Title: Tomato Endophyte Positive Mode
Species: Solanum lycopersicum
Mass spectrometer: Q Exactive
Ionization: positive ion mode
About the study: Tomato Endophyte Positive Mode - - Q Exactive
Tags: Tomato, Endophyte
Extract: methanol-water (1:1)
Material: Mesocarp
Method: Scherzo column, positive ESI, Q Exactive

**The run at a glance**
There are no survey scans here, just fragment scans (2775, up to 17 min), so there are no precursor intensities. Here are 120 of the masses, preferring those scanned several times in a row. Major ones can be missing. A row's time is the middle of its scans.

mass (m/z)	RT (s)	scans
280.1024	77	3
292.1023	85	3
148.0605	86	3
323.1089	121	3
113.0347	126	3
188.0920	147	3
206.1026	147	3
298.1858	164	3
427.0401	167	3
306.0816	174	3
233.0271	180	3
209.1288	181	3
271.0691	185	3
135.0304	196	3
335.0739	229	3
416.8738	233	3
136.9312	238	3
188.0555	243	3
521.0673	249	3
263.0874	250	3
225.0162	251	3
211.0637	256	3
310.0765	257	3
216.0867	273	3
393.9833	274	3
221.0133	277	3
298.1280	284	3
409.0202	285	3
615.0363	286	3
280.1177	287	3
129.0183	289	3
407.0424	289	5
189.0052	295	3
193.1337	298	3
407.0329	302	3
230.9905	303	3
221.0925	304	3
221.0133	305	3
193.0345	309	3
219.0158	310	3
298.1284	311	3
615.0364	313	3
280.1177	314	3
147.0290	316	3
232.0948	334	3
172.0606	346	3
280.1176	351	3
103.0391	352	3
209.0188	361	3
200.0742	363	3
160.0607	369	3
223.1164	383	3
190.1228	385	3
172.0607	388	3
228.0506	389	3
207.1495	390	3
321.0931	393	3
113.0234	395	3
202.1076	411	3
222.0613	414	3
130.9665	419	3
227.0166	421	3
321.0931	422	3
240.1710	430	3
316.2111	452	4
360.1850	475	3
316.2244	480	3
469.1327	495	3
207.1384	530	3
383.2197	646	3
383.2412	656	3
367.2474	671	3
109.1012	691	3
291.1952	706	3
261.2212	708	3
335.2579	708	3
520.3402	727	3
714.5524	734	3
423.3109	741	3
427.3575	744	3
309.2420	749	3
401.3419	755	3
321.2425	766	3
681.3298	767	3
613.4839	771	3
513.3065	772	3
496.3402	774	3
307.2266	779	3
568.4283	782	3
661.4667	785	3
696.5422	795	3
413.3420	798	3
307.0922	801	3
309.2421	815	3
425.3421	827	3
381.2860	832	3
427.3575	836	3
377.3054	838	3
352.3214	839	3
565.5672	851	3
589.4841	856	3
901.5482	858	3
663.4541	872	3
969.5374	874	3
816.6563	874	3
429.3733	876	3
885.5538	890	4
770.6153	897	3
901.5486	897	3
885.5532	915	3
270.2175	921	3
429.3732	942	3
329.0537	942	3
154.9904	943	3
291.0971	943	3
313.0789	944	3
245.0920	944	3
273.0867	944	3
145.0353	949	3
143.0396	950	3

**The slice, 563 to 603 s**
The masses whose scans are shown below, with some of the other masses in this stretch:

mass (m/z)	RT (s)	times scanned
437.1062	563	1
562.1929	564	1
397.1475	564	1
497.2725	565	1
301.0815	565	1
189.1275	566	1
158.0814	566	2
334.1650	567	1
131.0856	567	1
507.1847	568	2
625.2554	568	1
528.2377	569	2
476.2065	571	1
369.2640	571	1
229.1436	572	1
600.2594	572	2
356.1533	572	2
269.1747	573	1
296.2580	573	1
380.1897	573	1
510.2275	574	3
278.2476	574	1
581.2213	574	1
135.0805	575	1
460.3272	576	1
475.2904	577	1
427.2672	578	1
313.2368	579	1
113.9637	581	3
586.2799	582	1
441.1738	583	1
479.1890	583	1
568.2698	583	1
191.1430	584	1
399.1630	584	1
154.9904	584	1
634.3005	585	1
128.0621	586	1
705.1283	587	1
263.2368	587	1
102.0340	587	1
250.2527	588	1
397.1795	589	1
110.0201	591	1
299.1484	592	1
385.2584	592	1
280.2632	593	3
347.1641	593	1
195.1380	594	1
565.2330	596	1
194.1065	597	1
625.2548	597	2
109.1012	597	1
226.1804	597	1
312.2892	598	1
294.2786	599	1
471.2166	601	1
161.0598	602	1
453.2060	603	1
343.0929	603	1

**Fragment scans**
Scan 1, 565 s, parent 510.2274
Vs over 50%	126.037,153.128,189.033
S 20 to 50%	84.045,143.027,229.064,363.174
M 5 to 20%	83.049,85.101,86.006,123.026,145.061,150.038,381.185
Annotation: Precursor loses C5H7NO3 to 381.185. Low-mass fragments fit 153.128 C10H17O+, 145.061 C5H9N2O3+, 85.101 C6H13+, 84.045 C4H6NO+, 83.049 C5H7O+. Ranked ion formulas (unconfirmed): C24H36N3O7S+ 0.13. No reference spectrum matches.

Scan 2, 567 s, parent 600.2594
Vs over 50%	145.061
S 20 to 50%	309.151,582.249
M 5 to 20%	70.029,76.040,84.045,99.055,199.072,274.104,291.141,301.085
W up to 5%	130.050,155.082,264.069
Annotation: Tentative composition C27H42N3O10S+. Estimated probability 0.68.
Assigned peaks: 70.029 = C3H4NO+; 76.040 = C2H6NO2+; 84.045 = C4H6NO+; 99.055 = C4H7N2O+; 130.050 = C5H8NO3+; 145.061 = C5H9N2O3+; 155.082 = C7H11N2O2+; 199.072 = C8H11N2O4+; 274.104 = C10H16N3O6+; 291.141 = C17H23O2S+; 301.085 = C12H17N2O5S+; 309.151 = C17H25O3S+; 582.249 = C27H40N3O9S+

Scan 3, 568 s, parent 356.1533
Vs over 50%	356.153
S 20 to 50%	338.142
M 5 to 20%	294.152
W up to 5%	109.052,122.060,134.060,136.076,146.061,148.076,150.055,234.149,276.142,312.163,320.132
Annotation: Precursor loses H2O to 338.142. Ranked ion formulas (unconfirmed): C17H26NO5S+ 0.89. If right, neutral C17H25NO5S, [M+H]+. If C17H26NO5S+: fragments: 338.142 C17H24NO4S+, 320.132 C17H22NO3S+, 312.163 C16H26NO3S+, 294.152 C16H24NO2S+, 276.142 C16H22NOS+, 234.149 C14H20NO2+, 150.055 C8H8NO2+, 148.076 C9H10NO+, 146.061 C9H8NO+, 136.076 C8H10NO+, 134.060 C8H8NO+, 122.060 C7H8NO+. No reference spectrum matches.

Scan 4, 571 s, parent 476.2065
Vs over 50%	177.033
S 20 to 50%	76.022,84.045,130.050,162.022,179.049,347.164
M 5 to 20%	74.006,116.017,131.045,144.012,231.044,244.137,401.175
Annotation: C20H34N3O8S+; most likely C20H33N3O8S as [M+H]+. No structure assigned. Estimated probability 0.80. Class: Carboxylic acids and derivatives.
Assigned peaks: 74.006 = C2H4NS+; 76.022 = C2H6NS+; 84.045 = C4H6NO+; 116.017 = C4H6NOS+; 130.050 = C5H8NO3+; 131.045 = C4H7N2O3+; 144.012 = C5H6NO2S+; 162.022 = C5H8NO3S+; 244.137 = C12H22NO2S+; 347.164 = C15H27N2O5S+; 401.175 = C18H29N2O6S+
Candidates for C20H33N3O8S [M+H]+, with the chance of each: CCCCCCC1OC(=O)CC1SCC(NC(=O)CCC(N)C(=O)O)C(=O)NCC(=O)O (in silico): 9%; CCCCCC=CC(CC(=O)O)SCC(NC(=O)CCC(N)C(=O)O)C(=O)NCC(=O)O (in silico): 4%; none of these: 87%

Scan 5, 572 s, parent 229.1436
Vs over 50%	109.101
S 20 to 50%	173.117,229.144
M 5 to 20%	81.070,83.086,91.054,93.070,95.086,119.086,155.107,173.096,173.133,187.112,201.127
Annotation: C12H21O4+; most likely C12H20O4 as [M+H]+. No structure assigned. Estimated probability 0.85.
Assigned peaks: 81.070 = C6H9+; 83.086 = C6H11+; 91.054 = C7H7+; 93.070 = C7H9+; 95.086 = C7H11+; 109.101 = C8H13+; 119.086 = C9H11+; 155.107 = C9H15O2+; 173.117 = C9H17O3+; 229.144 = precursor

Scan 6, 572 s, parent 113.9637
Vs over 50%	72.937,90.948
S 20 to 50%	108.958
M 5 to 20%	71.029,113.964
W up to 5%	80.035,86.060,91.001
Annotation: Likely iron adduct ion: FeC2H4NO+. Estimated probability 0.97.

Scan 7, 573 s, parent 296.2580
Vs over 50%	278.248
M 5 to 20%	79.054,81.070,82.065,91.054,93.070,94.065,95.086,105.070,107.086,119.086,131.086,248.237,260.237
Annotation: C18H34NO2+; most likely C18H33NO2 as [M+H]+. No structure assigned. Estimated probability 0.98.
Assigned peaks: 79.054 = C6H7+; 81.070 = C6H9+; 82.065 = C5H8N+; 91.054 = C7H7+; 93.070 = C7H9+; 94.065 = C6H8N+; 95.086 = C7H11+; 105.070 = C8H9+; 107.086 = C8H11+; 119.086 = C9H11+; 131.086 = C10H11+; 248.237 = C17H30N+; 260.237 = C18H30N+; 278.248 = C18H32NO+

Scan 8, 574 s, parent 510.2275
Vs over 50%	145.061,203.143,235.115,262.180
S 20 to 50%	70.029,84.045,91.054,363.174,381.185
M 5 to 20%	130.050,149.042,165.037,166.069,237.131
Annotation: Precursor loses C5H7NO3 to 381.185. Low-mass fragments fit 145.061 C5H9N2O3+, 130.050 C5H8NO3+, 91.054 C7H7+, 84.045 C4H6NO+, 70.029 C3H4NO+. Ranked ion formulas (unconfirmed): C24H36N3O7S+ 0.13. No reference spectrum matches.

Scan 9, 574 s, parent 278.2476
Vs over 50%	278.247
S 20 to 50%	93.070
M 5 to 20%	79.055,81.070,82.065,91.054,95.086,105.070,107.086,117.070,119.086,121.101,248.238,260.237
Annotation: Appears at about the same time as scan 7, and together they fit one molecule, C18H33NO2, as [M+H]+ there and [M+H-H2O]+ here. The ion is then C18H32NO+.
Assigned peaks: 79.055 = C6H7+; 81.070 = C6H9+; 82.065 = C5H8N+; 91.054 = C7H7+; 93.070 = C7H9+; 95.086 = C7H11+; 105.070 = C8H9+; 107.086 = C8H11+; 117.070 = C9H9+; 119.086 = C9H11+; 121.101 = C9H13+; 248.238 = C17H30N+; 260.237 = C18H30N+; 278.247 = precursor

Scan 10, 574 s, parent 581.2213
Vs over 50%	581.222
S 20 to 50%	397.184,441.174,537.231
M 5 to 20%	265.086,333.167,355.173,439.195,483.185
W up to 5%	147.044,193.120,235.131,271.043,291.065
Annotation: C26H38NaO13+; most likely C26H38O13 as [M+Na]+. No structure assigned. A better scan would help confirm this. Estimated probability 0.90.
Assigned peaks: 147.044 = C9H7O2+; 193.120 = C10H18NaO2+; 235.131 = C12H20NaO3+; 265.086 = C17H13O3+; 271.043 = C9H12NaO8+; 291.065 = C18H11O4+; 333.167 = C17H26NaO5+; 355.173 = C16H28NaO7+; 397.184 = C18H30NaO8+; 441.174 = C19H30NaO10+; 537.231 = C25H38NaO11+; 581.222 = precursor

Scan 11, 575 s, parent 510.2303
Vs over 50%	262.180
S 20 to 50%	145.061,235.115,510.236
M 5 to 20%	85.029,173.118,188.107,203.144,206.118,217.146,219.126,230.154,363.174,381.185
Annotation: Low-mass fragments fit 173.118 C9H17O3+, 145.061 C5H9N2O3+, 85.029 C4H5O2+. Formula: undetermined. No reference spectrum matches.

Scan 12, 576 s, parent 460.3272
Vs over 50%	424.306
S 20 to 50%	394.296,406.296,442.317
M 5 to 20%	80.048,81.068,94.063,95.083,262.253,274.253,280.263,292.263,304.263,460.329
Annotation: C24H46NO7+; most likely C24H45NO7 as [M+H]+. No structure assigned. Estimated probability 0.70.
Assigned peaks: 262.253 = C18H32N+; 280.263 = C18H34NO+; 292.263 = C19H34NO+; 394.296 = C23H40NO4+; 406.296 = C24H40NO4+; 424.306 = C24H42NO5+; 442.317 = C24H44NO6+; 460.329 = precursor

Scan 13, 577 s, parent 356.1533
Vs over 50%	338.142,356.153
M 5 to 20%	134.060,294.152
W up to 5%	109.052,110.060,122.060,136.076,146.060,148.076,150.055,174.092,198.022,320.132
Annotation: Precursor loses H2O to 338.142. Ranked ion formulas (unconfirmed): C17H26NO5S+ 0.89. If right, neutral C17H25NO5S, [M+H]+. If C17H26NO5S+: peaks explained: 338.142 C17H24NO4S+, 320.132 C17H22NO3S+, 294.152 C16H24NO2S+, 198.022 C8H8NO3S+, 174.092 C11H12NO+, 150.055 C8H8NO2+, 148.076 C9H10NO+, 146.060 C9H8NO+, 136.076 C8H10NO+, 134.060 C8H8NO+, 122.060 C7H8NO+. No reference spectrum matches.

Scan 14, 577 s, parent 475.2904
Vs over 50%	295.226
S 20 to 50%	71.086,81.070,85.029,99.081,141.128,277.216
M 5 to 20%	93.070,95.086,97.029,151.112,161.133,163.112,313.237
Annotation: Tentative composition C24H43O9+. Estimated probability 0.76.
Assigned peaks: 71.086 = C5H11+; 81.070 = C6H9+; 85.029 = C4H5O2+; 93.070 = C7H9+; 95.086 = C7H11+; 97.029 = C5H5O2+; 99.081 = C6H11O+; 141.128 = C9H17O+; 151.112 = C10H15O+; 161.133 = C12H17+; 163.112 = C11H15O+; 277.216 = C18H29O2+; 295.226 = C18H31O3+; 313.237 = C18H33O4+

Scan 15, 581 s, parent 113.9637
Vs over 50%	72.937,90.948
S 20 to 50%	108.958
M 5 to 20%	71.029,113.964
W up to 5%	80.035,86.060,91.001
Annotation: Likely iron adduct ion: FeC2H4NO+. Estimated probability 0.97.

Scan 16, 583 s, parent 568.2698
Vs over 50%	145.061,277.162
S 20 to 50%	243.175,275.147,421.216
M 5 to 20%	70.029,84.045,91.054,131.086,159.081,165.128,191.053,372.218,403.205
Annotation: Low-mass fragments fit 165.128 C11H17O+, 145.061 C5H9N2O3+, 131.086 C10H11+, 91.054 C7H7+, 84.045 C4H6NO+, 70.029 C3H4NO+. Ranked ion formulas (unconfirmed): C27H42N3O8S+ 0.26. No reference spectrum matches.

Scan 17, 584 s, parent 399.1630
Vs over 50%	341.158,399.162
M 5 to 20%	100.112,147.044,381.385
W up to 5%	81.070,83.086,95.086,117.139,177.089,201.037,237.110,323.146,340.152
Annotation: Low-mass fragments fit 100.112 C6H14N+, 81.070 C6H9+. Formula: undetermined. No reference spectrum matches.

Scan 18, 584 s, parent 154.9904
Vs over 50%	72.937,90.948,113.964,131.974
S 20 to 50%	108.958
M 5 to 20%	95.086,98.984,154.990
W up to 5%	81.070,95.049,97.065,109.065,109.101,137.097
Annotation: Reads as inorganic or metal-containing ion. Estimated probability 0.80.

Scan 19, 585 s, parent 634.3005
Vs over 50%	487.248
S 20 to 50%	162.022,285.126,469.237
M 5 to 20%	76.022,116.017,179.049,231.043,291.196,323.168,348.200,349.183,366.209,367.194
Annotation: C28H48N3O11S+; most likely C28H47N3O11S as [M+H]+. No structure assigned. Estimated probability 0.76. Class: Carboxylic acids and derivatives.
Assigned peaks: 76.022 = C2H6NS+; 116.017 = C4H6NOS+; 162.022 = C5H8NO3S+; 291.196 = C18H27O3+; 323.168 = C18H27O3S+; 348.200 = C20H30NO2S+; 349.183 = C20H29O3S+; 366.209 = C20H32NO3S+; 367.194 = C20H31O4S+; 469.237 = C23H37N2O6S+; 487.248 = C23H39N2O7S+

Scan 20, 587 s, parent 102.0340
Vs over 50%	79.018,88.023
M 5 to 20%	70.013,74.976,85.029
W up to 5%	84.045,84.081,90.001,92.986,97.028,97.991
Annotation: Formula: undetermined. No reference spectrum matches.

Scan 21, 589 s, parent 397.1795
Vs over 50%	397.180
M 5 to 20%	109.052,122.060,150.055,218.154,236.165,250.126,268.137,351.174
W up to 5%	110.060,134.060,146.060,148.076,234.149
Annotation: Precursor loses CH2O2 to 351.174, C5H7NO3 to 268.137. Ranked ion formulas (unconfirmed): C19H29N2O5S+ 0.72. If right, neutral C19H28N2O5S, [M+H]+. If C19H29N2O5S+: assigned product ions: 351.174 C18H27N2O3S+, 268.137 C14H22NO2S+, 250.126 C14H20NOS+, 236.165 C14H22NO2+, 234.149 C14H20NO2+, 218.154 C14H20NO+, 150.055 C8H8NO2+, 148.076 C9H10NO+, 146.060 C9H8NO+, 134.060 C8H8NO+, 122.060 C7H8NO+, 110.060 C6H8NO+. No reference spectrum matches.

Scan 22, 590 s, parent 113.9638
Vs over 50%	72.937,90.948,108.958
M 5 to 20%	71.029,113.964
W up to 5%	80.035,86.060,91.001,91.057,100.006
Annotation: Likely iron adduct ion: FeC2H4NO+. Estimated probability 0.97.

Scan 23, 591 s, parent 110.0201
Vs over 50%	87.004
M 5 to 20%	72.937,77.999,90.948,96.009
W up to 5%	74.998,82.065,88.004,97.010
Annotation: Reads as inorganic or metal-containing ion. Estimated probability 0.92.

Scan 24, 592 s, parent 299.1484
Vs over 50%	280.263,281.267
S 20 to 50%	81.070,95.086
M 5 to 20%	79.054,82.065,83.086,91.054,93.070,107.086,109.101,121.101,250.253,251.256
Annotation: Tentative composition C15H23O6+. A better scan would help confirm this. Some main peaks are unassigned, so the spectrum may be mixed.

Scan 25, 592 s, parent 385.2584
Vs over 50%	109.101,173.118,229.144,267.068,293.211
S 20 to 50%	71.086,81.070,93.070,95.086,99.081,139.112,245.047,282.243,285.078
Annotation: Composition C21H37O6+; not identified further. Estimated probability 0.99.
Assigned peaks: 71.086 = C5H11+; 81.070 = C6H9+; 93.070 = C7H9+; 95.086 = C7H11+; 99.081 = C6H11O+; 109.101 = C8H13+; 139.112 = C9H15O+; 173.118 = C9H17O3+; 229.144 = C12H21O4+; 293.211 = C18H29O3+

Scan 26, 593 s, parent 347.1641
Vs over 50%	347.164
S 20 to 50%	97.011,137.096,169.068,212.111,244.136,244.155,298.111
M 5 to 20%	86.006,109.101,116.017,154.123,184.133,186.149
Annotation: Ranked ion formulas (unconfirmed): C15H27N2O5S+ 0.73. If right, neutral C15H26N2O5S, [M+H]+. If C15H27N2O5S+: fragments: 298.111 C14H20NO4S+, 244.155 C12H22NO4+, 244.136 C12H22NO2S+, 212.111 C11H18NOS+, 186.149 C10H20NO2+, 184.133 C10H18NO2+, 169.068 C9H13OS+, 154.123 C9H16NO+, 137.096 C9H13O+, 116.017 C4H6NOS+, 109.101 C8H13+, 97.011 C5H5S+, 86.006 C3H4NS+. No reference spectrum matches.

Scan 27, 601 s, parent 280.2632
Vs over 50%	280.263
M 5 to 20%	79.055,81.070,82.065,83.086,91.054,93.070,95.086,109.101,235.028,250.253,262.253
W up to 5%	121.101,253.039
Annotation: Tentatively the lipid SPB 18:2;O2 (C18H35NO2, [M+H-H2O]+). Estimated probability 0.60.
Assigned peaks: 79.055 = C6H7+; 81.070 = C6H9+; 82.065 = C5H8N+; 83.086 = C6H11+; 91.054 = C7H7+; 93.070 = C7H9+; 95.086 = C7H11+; 109.101 = C8H13+; 121.101 = C9H13+; 250.253 = C17H32N+; 262.253 = C18H32N+; 280.263 = precursor

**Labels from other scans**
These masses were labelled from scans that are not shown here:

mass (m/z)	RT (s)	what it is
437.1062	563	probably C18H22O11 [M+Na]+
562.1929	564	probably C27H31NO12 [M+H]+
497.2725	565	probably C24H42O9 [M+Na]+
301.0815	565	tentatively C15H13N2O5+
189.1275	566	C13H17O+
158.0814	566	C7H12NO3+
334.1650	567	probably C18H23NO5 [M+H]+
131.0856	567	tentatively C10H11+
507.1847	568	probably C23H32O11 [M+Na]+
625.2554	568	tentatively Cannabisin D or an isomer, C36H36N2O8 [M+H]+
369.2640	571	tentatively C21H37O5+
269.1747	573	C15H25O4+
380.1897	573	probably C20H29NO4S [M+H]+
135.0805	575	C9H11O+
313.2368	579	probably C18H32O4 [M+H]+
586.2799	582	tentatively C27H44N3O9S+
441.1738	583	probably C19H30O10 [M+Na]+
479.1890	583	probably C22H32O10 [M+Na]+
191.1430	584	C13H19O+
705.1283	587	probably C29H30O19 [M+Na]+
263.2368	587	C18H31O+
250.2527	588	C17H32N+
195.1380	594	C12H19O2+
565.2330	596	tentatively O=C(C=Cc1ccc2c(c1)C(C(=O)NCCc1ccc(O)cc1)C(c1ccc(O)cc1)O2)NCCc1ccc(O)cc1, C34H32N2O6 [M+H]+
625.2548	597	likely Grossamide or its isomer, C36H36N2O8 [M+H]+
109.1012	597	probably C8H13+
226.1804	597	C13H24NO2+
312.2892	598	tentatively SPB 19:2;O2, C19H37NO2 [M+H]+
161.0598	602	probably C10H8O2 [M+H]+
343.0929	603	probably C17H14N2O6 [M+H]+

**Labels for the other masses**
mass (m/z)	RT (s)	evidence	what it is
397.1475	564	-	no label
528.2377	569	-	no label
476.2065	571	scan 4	probably C20H33N3O8S [M+H]+
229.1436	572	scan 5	probably C12H20O4 [M+H]+
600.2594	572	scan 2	tentatively C27H42N3O10S+
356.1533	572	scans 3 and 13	no label
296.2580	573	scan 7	probably C18H33NO2 [M+H]+
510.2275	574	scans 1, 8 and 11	no label
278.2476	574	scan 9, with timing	probably [M+H-H2O]+ of the molecule that gives 296.2580 (C18H33NO2)
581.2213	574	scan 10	probably C26H38O13 [M+Na]+
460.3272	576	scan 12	probably C24H45NO7 [M+H]+
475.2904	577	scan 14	tentatively C24H43O9+
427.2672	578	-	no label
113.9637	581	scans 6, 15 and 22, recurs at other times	probably an iron adduct ion (perhaps background, or a peak's tail)
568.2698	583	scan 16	no label
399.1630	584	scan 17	no label
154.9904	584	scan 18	probably an inorganic or metal-containing ion
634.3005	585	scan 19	probably C28H47N3O11S [M+H]+
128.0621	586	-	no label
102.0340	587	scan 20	no label
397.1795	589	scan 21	no label
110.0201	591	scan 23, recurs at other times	probably an inorganic or metal-containing ion (perhaps background, or a peak's tail)
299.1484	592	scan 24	tentatively C15H23O6+ (the spectrum may be mixed)
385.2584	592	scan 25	C21H37O6+
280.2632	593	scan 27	tentatively SPB 18:2;O2, C18H35NO2 [M+H-H2O]+
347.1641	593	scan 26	no label
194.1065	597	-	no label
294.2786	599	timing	probably [M+H-H2O]+ of the molecule that gives 312.2892 (tentatively SPB 19:2;O2)
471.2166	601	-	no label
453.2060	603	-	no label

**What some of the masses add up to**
- At 573 s, 2 masses probably come from one molecule, C18H33NO2: 296.2580 [M+H]+ and 278.2476 [M+H-H2O]+.
- At 598 s, 2 masses probably come from one molecule, tentatively SPB 19:2;O2 (C19H37NO2): 312.2892 [M+H]+ and 294.2786 [M+H-H2O]+.